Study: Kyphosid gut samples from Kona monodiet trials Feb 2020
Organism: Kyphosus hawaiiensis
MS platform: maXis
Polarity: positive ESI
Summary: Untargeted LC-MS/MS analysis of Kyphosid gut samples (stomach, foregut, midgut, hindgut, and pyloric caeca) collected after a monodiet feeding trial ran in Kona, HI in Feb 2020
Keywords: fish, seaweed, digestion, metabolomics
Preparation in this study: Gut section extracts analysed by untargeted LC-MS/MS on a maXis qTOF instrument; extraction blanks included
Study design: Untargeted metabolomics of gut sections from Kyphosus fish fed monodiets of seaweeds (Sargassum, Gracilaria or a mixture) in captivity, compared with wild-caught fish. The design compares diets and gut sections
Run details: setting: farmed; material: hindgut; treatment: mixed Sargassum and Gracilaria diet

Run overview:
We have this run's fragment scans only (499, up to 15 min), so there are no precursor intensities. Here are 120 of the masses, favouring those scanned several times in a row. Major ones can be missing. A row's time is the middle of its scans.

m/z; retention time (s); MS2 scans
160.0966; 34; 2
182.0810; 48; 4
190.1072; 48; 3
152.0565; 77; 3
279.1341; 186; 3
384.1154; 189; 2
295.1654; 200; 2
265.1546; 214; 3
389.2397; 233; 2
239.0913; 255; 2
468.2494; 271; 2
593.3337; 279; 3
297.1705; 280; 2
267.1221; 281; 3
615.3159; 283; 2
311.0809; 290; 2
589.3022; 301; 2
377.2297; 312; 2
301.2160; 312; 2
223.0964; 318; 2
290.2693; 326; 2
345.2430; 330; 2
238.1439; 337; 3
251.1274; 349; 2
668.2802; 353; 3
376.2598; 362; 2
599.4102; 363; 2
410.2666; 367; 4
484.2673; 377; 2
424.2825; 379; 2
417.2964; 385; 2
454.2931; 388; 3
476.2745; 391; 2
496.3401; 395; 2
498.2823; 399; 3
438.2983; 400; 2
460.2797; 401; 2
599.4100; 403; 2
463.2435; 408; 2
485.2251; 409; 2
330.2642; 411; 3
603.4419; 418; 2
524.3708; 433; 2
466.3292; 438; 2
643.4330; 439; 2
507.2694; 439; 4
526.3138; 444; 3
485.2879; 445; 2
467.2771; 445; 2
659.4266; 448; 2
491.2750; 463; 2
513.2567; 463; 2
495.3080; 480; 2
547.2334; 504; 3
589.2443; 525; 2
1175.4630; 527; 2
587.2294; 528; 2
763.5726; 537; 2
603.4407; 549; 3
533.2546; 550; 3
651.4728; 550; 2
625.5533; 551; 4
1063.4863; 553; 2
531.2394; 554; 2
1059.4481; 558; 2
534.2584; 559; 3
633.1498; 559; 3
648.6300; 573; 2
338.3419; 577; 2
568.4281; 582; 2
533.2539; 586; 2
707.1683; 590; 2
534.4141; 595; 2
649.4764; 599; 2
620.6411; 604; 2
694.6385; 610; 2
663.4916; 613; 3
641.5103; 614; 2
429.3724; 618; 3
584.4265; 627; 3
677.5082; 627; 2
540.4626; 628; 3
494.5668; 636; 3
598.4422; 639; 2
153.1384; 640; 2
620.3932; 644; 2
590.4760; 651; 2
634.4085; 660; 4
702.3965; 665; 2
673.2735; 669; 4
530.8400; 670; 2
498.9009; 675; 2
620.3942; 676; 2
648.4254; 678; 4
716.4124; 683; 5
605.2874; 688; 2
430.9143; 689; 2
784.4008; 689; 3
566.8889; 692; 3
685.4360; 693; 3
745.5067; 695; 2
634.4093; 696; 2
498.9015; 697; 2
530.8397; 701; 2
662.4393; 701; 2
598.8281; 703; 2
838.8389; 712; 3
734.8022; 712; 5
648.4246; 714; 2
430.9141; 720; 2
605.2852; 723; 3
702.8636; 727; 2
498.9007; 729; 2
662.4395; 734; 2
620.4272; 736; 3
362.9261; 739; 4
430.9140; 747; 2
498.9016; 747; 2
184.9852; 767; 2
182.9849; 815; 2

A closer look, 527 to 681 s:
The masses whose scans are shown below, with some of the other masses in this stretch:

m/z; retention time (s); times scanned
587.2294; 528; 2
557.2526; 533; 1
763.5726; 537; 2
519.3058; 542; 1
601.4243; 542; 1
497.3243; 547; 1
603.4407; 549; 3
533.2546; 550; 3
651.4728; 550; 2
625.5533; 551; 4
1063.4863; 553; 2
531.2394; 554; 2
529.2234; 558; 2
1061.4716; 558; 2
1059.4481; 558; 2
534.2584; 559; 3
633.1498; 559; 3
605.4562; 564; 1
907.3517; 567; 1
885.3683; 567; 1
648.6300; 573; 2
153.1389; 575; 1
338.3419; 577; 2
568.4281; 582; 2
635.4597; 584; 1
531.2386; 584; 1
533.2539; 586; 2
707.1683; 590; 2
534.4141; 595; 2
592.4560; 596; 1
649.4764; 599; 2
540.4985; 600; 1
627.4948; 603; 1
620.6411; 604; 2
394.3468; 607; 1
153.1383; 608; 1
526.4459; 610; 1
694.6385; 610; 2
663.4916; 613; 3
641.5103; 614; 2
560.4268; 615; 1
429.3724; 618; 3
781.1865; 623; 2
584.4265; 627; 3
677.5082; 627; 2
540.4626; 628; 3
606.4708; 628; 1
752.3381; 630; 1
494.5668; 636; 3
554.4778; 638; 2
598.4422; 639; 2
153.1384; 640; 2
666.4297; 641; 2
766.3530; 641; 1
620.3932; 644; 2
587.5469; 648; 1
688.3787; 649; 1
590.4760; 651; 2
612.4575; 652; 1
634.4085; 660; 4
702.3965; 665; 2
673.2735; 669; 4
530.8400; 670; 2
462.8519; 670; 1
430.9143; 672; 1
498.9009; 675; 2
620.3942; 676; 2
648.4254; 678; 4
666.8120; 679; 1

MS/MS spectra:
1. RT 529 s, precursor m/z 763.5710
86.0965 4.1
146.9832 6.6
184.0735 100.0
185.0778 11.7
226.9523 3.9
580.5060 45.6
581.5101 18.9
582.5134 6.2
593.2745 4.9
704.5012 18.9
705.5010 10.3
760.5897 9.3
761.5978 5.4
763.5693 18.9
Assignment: The ion is C42H81N2NaO6P+.
Annotated peaks:
86.0965 C5H12N+
146.9832 C4H4O4P+
704.5012 C39H72NNaO6P+ loss of C3H9N
763.5693 precursor

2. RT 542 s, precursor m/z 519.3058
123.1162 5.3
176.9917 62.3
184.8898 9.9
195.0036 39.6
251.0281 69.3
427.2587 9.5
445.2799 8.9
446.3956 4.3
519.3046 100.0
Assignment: A weak lead: LPG O-18:1, C24H49O8P, [M+Na]+.
Annotated peaks:
123.1162 C9H15+
176.9917 C3H7NaO5P+
195.0036 C3H9NaO6P+
251.0281 C6H13NaO7P+
427.2587 C21H41NaO5P+ loss of C3H8O3
519.3046 precursor

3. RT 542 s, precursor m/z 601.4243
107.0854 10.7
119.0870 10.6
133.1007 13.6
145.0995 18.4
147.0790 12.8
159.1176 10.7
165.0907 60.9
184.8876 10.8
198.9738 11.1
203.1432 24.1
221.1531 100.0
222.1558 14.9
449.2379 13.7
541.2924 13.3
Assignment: Ion formula probably C40H57O4+. This scan alone may not settle the call.
Annotated peaks:
107.0854 C8H11+
133.1007 C10H13+
159.1176 C12H15+
165.0907 C10H13O2+
203.1432 C14H19O+
221.1531 C14H21O2+

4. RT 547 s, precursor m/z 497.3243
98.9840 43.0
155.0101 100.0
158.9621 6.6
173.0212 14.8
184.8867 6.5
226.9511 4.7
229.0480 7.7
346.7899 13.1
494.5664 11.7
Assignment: A weak lead: LPG O-18:1, C24H49O8P, [M+H]+.
Annotated peaks:
98.9840 H4O4P+
155.0101 C3H8O5P+
173.0212 C3H10O6P+
229.0480 C6H14O7P+

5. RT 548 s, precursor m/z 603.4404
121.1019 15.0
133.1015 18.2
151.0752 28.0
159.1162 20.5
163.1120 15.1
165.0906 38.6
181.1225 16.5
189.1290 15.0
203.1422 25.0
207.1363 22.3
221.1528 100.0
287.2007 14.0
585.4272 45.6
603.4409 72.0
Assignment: Ion formula probably C40H59O4+.
Annotated peaks:
121.1019 C9H13+
133.1015 C10H13+
151.0752 C9H11O2+
159.1162 C12H15+
163.1120 C11H15O+
165.0906 C10H13O2+
181.1225 C11H17O2+
203.1422 C14H19O+
221.1528 C14H21O2+
287.2007 C19H27O2+
603.4409 precursor

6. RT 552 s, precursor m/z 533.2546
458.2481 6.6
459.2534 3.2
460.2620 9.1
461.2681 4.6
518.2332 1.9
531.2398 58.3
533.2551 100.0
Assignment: Tentative formulas, best first: C27H42NaO7S+, score 0.20; C33H33N4O3+, score 0.16. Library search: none.

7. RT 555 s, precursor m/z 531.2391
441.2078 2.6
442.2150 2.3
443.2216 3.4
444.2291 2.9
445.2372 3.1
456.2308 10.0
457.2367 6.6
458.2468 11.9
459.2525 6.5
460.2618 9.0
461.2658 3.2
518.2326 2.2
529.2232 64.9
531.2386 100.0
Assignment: Ion formula probably C33H31N4O3+.

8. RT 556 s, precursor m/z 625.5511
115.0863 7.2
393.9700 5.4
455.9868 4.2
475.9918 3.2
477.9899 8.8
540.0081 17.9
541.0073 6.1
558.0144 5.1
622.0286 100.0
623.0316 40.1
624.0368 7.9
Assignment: The ion is C37H73N2O5+. Some main peaks are unassigned, so the spectrum may be mixed.

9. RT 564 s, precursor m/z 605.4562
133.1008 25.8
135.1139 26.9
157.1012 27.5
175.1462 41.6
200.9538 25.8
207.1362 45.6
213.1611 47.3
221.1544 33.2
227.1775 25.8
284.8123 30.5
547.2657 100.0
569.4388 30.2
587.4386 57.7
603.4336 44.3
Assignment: Ion formula probably C40H61O4+. Some main peaks are unassigned, so the spectrum may be mixed.

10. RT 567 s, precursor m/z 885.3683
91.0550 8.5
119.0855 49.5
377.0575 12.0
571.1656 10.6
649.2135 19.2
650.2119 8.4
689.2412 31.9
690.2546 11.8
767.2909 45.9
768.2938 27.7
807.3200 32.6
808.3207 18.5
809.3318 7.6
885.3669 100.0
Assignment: [M+H]+ of C53H58O8P2; best candidate, uncertain: CC(C)(c1ccccc1)c1ccc(OP2(=O)OCC3(CO2)COP(=O)(Oc2ccc(C(C)(C)c4ccccc4)cc2C(C)(C)c2ccccc2)OC3)c(C(C)(C)c2ccccc2)c1.
Candidates for C53H58O8P2 [M+H]+, with the chance of each:
CC(C)(c1ccccc1)c1ccc(OP2(=O)OCC3(CO2)COP(=O)(Oc2ccc(C(C)(C)c4ccccc4)cc2C(C)(C)c2ccccc2)OC3)c(C(C)(C)c2ccccc2)c1 0.55
other 0.45
Annotated peaks:
91.0550 C7H7+
119.0855 C9H11+
377.0575 C21H14O5P+
650.2119 C42H36O3P2+•
689.2412 C38H43O8P2+
690.2546 C45H39O5P+•
768.2938 C51H46O3P2+•
807.3200 C47H53O8P2+ loss of C6H6
885.3669 precursor

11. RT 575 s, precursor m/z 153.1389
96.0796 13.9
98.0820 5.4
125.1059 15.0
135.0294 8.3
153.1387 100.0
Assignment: The ion is C9H17N2+.

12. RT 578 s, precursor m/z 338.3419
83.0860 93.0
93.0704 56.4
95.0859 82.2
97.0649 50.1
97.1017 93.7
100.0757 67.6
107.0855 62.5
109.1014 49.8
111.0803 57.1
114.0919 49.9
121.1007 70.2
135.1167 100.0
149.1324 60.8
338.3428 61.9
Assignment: C22H44NO+; most likely C22H43NO as [M+H]+. No structure assigned. Likely class: Fatty Acyls.
Annotated peaks:
83.0860 C6H11+
93.0704 C7H9+
95.0859 C7H11+
97.0649 C6H9O+
97.1017 C7H13+
100.0757 C5H10NO+
107.0855 C8H11+
109.1014 C8H13+
111.0803 C7H11O+
114.0919 C6H12NO+
121.1007 C9H13+
135.1167 C10H15+
149.1324 C11H17+
338.3428 precursor

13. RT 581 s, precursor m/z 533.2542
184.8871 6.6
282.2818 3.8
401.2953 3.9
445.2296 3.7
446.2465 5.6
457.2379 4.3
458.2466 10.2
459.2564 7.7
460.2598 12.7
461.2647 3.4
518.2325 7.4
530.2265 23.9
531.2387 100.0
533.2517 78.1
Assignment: Formula: undetermined. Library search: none.

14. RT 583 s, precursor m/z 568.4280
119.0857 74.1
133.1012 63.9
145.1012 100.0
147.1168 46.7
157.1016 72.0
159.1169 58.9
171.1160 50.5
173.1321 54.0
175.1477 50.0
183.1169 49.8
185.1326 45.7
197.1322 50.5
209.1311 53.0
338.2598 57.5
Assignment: By mass alone: 173.1321 C13H17+, 171.1160 C13H15+, 159.1169 C12H15+, 157.1016 C12H13+, 147.1168 C11H15+, 145.1012 C11H13+, 133.1012 C10H13+, 119.0857 C9H11+. Tentative formulas, best first: C36H59NO2P+, score 0.13. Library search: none.

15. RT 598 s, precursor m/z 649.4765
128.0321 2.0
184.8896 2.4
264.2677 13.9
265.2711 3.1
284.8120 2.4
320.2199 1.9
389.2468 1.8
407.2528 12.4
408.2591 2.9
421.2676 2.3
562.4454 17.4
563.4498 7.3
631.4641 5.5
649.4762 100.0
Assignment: Ion formula probably C35H66N2NaO7+. The call may need more than this one scan.
Candidates for C35H66N2O7 [M+Na]+, with the chance of each:
CCCCCCCCCCCCCCC(=O)OC(CCCCCCC)CCCCCCC(=O)NCC(=O)NC(CO)C(=O)O 0.05
CC(C)CCCCCCCCCCCC(=O)OC(CCCCCCCCCC(C)C)CC(=O)NCC(=O)NC(CO)C(=O)O (in silico) 0.05
other 0.90
Annotated peaks:
128.0321 C3H7NNaO3+
264.2677 C18H34N+
320.2199 C17H31NNaO3+
407.2528 C20H36N2NaO5+
421.2676 C21H38N2NaO5+
631.4641 C35H64N2NaO6+ loss of H2O
649.4762 precursor

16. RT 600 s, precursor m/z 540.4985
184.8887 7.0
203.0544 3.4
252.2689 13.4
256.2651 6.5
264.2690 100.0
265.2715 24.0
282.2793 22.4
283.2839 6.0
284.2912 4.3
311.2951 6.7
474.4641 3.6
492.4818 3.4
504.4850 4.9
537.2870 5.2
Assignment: The ion is C33H66NO4+. Likely class: Sphingolipids.
Annotated peaks:
252.2689 C17H34N+
264.2690 C18H34N+
282.2793 C18H36NO+
311.2951 C20H39O2+

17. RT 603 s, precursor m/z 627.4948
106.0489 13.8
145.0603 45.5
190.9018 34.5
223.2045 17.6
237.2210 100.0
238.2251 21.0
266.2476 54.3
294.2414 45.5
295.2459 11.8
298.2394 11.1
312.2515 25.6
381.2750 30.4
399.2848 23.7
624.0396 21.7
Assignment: C35H67N2O7+; most likely C35H66N2O7 as [M+H]+. No structure assigned.
Candidates for C35H66N2O7 [M+H]+, with the chance of each:
NAGlySer 14:0/16:0, CCCCCCCCCCCCCC(=O)OC(CCCCCCCC)CCCCCCC(=O)NCC(=O)NC(CO)C(=O)O 0.10
CC(C)CCCCCCCCCCC(=O)OC(CCCCCCCCCCC(C)C)CC(=O)NCC(=O)NC(CO)C(=O)O (in silico) 0.05
CCCCCCCCCCCCCCC(=O)OC(CCCCCCC)CCCCCCC(=O)NCC(=O)NC(CO)C(=O)O 0.04
CCCCCCCCCCCCCC(=O)OC(CCCCCCCCCCCCC)CC(=O)NCC(=O)NC(CO)C(=O)O (in silico) 0.04
other 0.77
Annotated peaks:
106.0489 C3H8NO3+
145.0603 C5H9N2O3+
237.2210 C16H29O+
266.2476 C17H32NO+
294.2414 C18H32NO2+
298.2394 C20H30N2+•
381.2750 C21H37N2O4+
399.2848 C21H39N2O5+

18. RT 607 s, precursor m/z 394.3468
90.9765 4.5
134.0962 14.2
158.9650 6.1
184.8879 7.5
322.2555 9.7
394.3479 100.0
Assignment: [M+H]+ of C28H43N; best candidate, uncertain: DODPA, CC(C)(C)CC(C)(C)c1ccc(Nc2ccc(C(C)(C)CC(C)(C)C)cc2)cc1.

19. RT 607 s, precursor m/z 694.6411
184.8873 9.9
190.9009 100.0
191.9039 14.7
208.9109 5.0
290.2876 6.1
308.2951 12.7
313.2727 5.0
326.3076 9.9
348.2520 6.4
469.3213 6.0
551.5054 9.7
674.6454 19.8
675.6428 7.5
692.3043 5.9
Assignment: Reads as inorganic or metal-containing ion.

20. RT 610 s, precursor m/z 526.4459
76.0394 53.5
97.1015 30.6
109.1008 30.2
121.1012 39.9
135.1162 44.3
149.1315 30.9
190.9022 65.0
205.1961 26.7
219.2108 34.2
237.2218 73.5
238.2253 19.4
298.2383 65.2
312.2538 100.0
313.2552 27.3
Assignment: C31H60NO5+; most likely C31H59NO5 as [M+H]+. No structure assigned.
Candidates for C31H59NO5 [M+H]+, with the chance of each:
2-(8-tetradecanoyloxypentadecanoylamino)acetic acid, CCCCCCCCCCCCCC(=O)OC(CCCCCCC)CCCCCCC(=O)NCC(=O)O 0.11
CC(C)CCCCCCCCCCC(CC(=O)NCC(=O)O)OC(=O)CCCCCCCCCC(C)C (in silico) 0.04
2-(8-tridecanoyloxyhexadecanoylamino)acetic acid, CCCCCCCCCCCCC(=O)OC(CCCCCCCC)CCCCCCC(=O)NCC(=O)O 0.04
CCCCCCCCCCCCCC(CC(=O)NCC(=O)O)OC(=O)CCCCCCCCCCCC (in silico) 0.03
CC(C)CCCCCCCCCCC(=O)OC(CCCCCCCCCC(C)C)CC(=O)NCC(=O)O (in silico) 0.03
other 0.75
Annotated peaks:
76.0394 C2H6NO2+
97.1015 C7H13+
109.1008 C8H13+
121.1012 C9H13+
135.1162 C10H15+
149.1315 C11H17+
219.2108 C16H27+
237.2218 C16H29O+
298.2383 C17H32NO3+
312.2538 C18H34NO3+

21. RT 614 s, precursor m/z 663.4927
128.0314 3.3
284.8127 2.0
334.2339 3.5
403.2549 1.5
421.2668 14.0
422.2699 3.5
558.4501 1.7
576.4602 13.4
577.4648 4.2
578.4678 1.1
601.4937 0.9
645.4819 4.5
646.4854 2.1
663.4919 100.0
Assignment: Tentatively Topostin D (D640), CCCCCCCCCCCCCC(CC(=O)NCC(=O)NC(CO)C(=O)O)OC(=O)CCCCCCCCCCCC(C)C or a related isomer (C36H68N2O7, [M+Na]+).
Annotated peaks:
128.0314 C3H7NNaO3+
334.2339 C18H33NNaO3+
403.2549 C21H36N2NaO4+
421.2668 C21H38N2NaO5+
601.4937 C35H66N2NaO4+ loss of CH2O3
645.4819 C36H66N2NaO6+ loss of H2O
663.4919 precursor

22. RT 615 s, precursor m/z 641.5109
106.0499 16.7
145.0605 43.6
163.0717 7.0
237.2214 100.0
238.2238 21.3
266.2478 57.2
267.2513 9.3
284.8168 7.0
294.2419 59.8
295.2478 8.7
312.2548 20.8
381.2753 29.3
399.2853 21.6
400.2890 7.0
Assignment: Comes out with scan 21, and together they fit one molecule, C36H68N2O7, as [M+Na]+ there and [M+H]+ here. That would make the ion C36H69N2O7+.
Candidates for C36H68N2O7 [M+H]+, with the chance of each:
Topostin D (D640), CCCCCCCCCCCCCC(CC(=O)NCC(=O)NC(CO)C(=O)O)OC(=O)CCCCCCCCCCCC(C)C 0.21
CC(C)CCCCCCCCCCCC(=O)OC(CCCCCCCCCCC(C)C)CC(=O)NCC(=O)NC(CO)C(=O)O 0.20
NAGlySer 15:0/16:0, CCCCCCCCCCCCCCC(=O)OC(CCCCCCCC)CCCCCCC(=O)NCC(=O)NC(CO)C(=O)O 0.13
other 0.46
Annotated peaks:
106.0499 C3H8NO3+
145.0605 C5H9N2O3+
163.0717 C5H11N2O4+
237.2214 C16H29O+
266.2478 C17H32NO+
294.2419 C18H32NO2+
312.2548 C21H32N2+•
381.2753 C21H37N2O4+
399.2853 C21H39N2O5+

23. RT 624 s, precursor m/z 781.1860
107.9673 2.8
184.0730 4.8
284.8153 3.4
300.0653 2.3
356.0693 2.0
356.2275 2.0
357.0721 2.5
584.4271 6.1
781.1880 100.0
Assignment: Reads as siloxane background ion. This scan alone may not settle the call.

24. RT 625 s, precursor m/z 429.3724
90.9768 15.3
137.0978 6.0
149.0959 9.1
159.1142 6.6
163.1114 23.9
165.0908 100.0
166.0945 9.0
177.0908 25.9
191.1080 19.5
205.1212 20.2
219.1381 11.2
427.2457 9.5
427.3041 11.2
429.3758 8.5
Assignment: The ion is C29H49O2+. This scan alone may not settle the call.
Annotated peaks:
149.0959 C10H13O+
163.1114 C11H15O+
165.0908 C10H13O2+
177.0908 C11H13O2+
219.1381 C14H19O2+
429.3758 precursor

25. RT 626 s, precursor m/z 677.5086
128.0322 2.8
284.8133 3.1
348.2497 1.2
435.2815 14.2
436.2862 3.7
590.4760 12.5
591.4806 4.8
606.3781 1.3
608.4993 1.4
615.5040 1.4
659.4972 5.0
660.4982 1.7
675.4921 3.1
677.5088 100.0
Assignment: C37H70N2NaO7+; most likely C37H70N2O7 as [M+Na]+. No structure assigned.
Candidates for C37H70N2O7 [M+Na]+, with the chance of each:
CC(C)CCCCCCCCCCCC(=O)OC(CCCCCCCCCCCC(C)C)CC(=O)NCC(=O)NC(CO)C(=O)O 0.48
NAGlySer 15:0/17:0, CCCCCCCCCCCCCCC(=O)OC(CCCCCCCC)CCCCCCCC(=O)NCC(=O)NC(CO)C(=O)O 0.07
CCCC(C)CCCCCCCCCC(CC(=O)NCC(=O)NC(CO)C(=O)O)OC(=O)CCCCCCCCCCCC(C)C 0.05
other 0.40
Annotated peaks:
128.0322 C3H7NNaO3+
348.2497 C19H35NNaO3+
435.2815 C22H40N2NaO5+
659.4972 C37H68N2NaO6+ loss of H2O
677.5088 precursor

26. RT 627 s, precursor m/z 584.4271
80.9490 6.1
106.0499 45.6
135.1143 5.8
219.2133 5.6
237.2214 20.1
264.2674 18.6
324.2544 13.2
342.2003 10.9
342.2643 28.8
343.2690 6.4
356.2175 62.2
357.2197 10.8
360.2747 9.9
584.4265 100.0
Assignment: By mass alone: 106.0499 C3H8NO3+. Formula: undetermined. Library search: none.

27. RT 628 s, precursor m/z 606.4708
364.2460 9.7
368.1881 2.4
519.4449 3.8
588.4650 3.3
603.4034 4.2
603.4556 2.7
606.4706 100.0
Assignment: Ion formula probably C34H65NNaO6+.

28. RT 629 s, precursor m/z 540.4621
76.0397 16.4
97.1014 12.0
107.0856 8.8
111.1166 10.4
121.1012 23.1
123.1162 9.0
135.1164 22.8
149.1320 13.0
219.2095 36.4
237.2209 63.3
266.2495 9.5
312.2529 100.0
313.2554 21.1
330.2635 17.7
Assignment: C32H62NO5+; most likely C32H61NO5 as [M+H]+. No structure assigned. Likely class: Carboxylic acids and derivatives.
Candidates for C32H61NO5 [M+H]+, with the chance of each:
CCCCCCCCCCCCCC(=O)OC(CCCCCCCCCCCCC)CC(=O)NCC(=O)O (in silico) 0.12
CC(C)CCCCCCCCCCC(=O)OC(CCCCCCCCCCC(C)C)CC(=O)NCC(=O)O 0.07
2-(8-tetradecanoyloxyhexadecanoylamino)acetic acid, CCCCCCCCCCCCCC(=O)OC(CCCCCCCC)CCCCCCC(=O)NCC(=O)O 0.05
other 0.76
Annotated peaks:
76.0397 C2H6NO2+
97.1014 C7H13+
107.0856 C8H11+
111.1166 C8H15+
121.1012 C9H13+
123.1162 C9H15+
135.1164 C10H15+
149.1320 C11H17+
237.2209 C16H29O+
312.2529 C18H34NO3+
330.2635 C18H36NO4+

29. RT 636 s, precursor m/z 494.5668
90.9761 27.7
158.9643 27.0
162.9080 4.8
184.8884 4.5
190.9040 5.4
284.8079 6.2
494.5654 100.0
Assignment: Reads as inorganic or metal-containing ion.

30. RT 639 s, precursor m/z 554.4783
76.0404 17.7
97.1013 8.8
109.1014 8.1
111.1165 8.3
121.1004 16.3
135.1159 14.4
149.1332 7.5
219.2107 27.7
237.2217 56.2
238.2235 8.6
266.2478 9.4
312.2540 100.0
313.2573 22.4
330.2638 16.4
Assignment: Tentatively CC(C)CCCCCCCCCCCC(=O)OC(CCCCCCCCCCC(C)C)CC(=O)NCC(=O)O or a related isomer (C33H63NO5, [M+H]+). Likely class: Carboxylic acids and derivatives.
Candidates for C33H63NO5 [M+H]+, with the chance of each:
CC(C)CCCCCCCCCCCC(=O)OC(CCCCCCCCCCC(C)C)CC(=O)NCC(=O)O 0.11
Topostin B-553, CCCCCCCCCCCCCC(CC(=O)NCC(=O)O)OC(=O)CCCCCCCCCCCC(C)C 0.08
other 0.81
Annotated peaks:
97.1013 C7H13+
109.1014 C8H13+
111.1165 C8H15+
121.1004 C9H13+
135.1159 C10H15+
149.1332 C11H17+
219.2107 C16H27+
237.2217 C16H29O+
266.2478 C17H32NO+
312.2540 C18H34NO3+
330.2638 C18H36NO4+

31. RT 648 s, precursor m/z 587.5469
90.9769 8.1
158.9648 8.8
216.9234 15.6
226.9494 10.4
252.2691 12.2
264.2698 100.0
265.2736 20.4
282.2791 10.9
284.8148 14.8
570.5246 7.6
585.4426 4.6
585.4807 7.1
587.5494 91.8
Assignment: Ion formula probably C36H72N2NaO2+. This ion alone may not settle the call.

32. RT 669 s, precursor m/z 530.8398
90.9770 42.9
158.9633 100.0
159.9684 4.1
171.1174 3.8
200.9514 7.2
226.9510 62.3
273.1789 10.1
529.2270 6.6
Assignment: Reads as salt cluster ion (C5H9O12Cl2Na7K+).

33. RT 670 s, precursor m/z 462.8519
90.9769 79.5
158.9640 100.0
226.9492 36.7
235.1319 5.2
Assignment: Reads as salt cluster ion (C4H8O10Cl2Na6K+).

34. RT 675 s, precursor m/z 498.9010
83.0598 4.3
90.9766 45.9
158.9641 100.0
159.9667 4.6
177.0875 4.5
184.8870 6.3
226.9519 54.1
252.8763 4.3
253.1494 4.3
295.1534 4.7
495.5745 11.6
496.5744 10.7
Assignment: Reads as salt cluster ion.

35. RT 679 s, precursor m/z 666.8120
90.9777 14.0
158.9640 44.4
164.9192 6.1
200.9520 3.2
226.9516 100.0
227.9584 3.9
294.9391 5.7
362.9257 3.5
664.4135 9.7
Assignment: Reads as inorganic or metal-containing ion.

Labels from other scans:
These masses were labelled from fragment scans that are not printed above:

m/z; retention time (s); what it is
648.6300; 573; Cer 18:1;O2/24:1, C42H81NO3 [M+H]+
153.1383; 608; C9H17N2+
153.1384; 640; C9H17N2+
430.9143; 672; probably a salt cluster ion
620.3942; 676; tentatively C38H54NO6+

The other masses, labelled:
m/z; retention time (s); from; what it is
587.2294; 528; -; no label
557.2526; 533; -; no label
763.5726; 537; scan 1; C42H81N2NaO6P+
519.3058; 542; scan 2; tentatively LPG O-18:1, C24H49O8P [M+Na]+
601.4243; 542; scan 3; tentatively C40H57O4+
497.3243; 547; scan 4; tentatively LPG O-18:1, C24H49O8P [M+H]+
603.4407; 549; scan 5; tentatively C40H59O4+
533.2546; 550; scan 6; no label
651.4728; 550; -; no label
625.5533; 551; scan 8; probably C37H73N2O5+ (the spectrum may be mixed)
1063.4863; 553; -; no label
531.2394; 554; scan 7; tentatively C33H31N4O3+
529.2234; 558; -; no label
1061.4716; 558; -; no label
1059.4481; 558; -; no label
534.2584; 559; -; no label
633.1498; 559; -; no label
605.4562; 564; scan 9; tentatively C40H61O4+ (the spectrum may be mixed)
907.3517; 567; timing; probably [M+Na]+ of the molecule that gives 885.3683 (C53H58O8P2), usually a lab contaminant
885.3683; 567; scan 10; tentatively CC(C)(c1ccccc1)c1ccc(OP2(=O)OCC3(CO2)COP(=O)(Oc2ccc(C(C)(C)c4ccccc4)cc2C(C)(C)c2ccccc2)OC3)c(C(C)(C)c2ccccc2)c1, C53H58O8P2 [M+H]+, usually a lab contaminant
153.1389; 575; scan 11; probably C9H17N2+
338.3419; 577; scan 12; probably C22H43NO [M+H]+
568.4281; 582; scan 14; no label
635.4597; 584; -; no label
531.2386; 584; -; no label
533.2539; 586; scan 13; no label
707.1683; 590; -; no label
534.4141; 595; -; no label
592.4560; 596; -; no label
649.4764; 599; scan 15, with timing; probably [M+Na]+ of the molecule that gives 627.4948 (C35H66N2O7)
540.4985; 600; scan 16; C33H66NO4+
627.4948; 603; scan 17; probably C35H66N2O7 [M+H]+
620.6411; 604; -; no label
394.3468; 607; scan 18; tentatively DODPA, C28H43N [M+H]+, usually a lab contaminant
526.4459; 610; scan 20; probably C31H59NO5 [M+H]+
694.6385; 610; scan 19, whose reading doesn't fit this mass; no label
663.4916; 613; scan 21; tentatively Topostin D (D640) or an isomer, C36H68N2O7 [M+Na]+
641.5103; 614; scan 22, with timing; probably [M+H]+ of the molecule that gives 663.4916 (tentatively Topostin D (D640) or an isomer)
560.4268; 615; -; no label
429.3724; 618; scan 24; probably C29H49O2+
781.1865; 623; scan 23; probably a siloxane background ion
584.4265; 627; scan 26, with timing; probably [M+2Na-H]+ of the molecule that gives 540.4626 (C32H61NO5)
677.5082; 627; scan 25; probably C37H70N2O7 [M+Na]+
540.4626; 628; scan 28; probably C32H61NO5 [M+H]+
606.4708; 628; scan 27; tentatively C34H65NNaO6+
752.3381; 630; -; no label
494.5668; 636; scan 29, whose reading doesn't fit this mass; no label
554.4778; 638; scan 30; tentatively CC(C)CCCCCCCCCCCC(=O)OC(CCCCCCCCCCC(C)C)CC(=O)NCC(=O)O or an isomer, C33H63NO5 [M+H]+
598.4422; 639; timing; probably [M+2Na-H]+ of the molecule that gives 554.4778 (C33H63NO5)
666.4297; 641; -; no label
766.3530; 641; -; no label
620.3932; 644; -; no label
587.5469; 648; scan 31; tentatively C36H72N2NaO2+
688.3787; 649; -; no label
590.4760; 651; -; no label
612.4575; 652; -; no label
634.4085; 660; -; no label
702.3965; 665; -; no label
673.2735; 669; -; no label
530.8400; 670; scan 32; probably a salt cluster ion
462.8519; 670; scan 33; probably a salt cluster ion
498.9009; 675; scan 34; probably a salt cluster ion
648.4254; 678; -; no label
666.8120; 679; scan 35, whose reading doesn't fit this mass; no label

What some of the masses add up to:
- At 567 s, 2 masses probably come from one molecule, tentatively CC(C)(c1ccccc1)c1ccc(OP2(=O)OCC3(CO2)COP(=O)(Oc2ccc(C(C)(C)c4ccccc4)cc2C(C)(C)c2ccccc2)OC3)c(C(C)(C)c2ccccc2)c1 (C53H58O8P2), usually a lab contaminant: 885.3683 [M+H]+ and 907.3517 [M+Na]+.
- At 603 s, 2 masses probably come from one molecule, C35H66N2O7: 627.4948 [M+H]+ and 649.4764 [M+Na]+.
- At 613 s, 2 masses probably come from one molecule, tentatively Topostin D (D640) or an isomer (C36H68N2O7): 663.4916 [M+Na]+ and 641.5103 [M+H]+.
- At 628 s, 2 masses probably come from one molecule, C32H61NO5: 540.4626 [M+H]+ and 584.4265 [M+2Na-H]+.
- At 638 s, 2 masses probably come from one molecule, tentatively CC(C)CCCCCCCCCCCC(=O)OC(CCCCCCCCCCC(C)C)CC(=O)NCC(=O)O or an isomer (C33H63NO5): 554.4778 [M+H]+ and 598.4422 [M+2Na-H]+.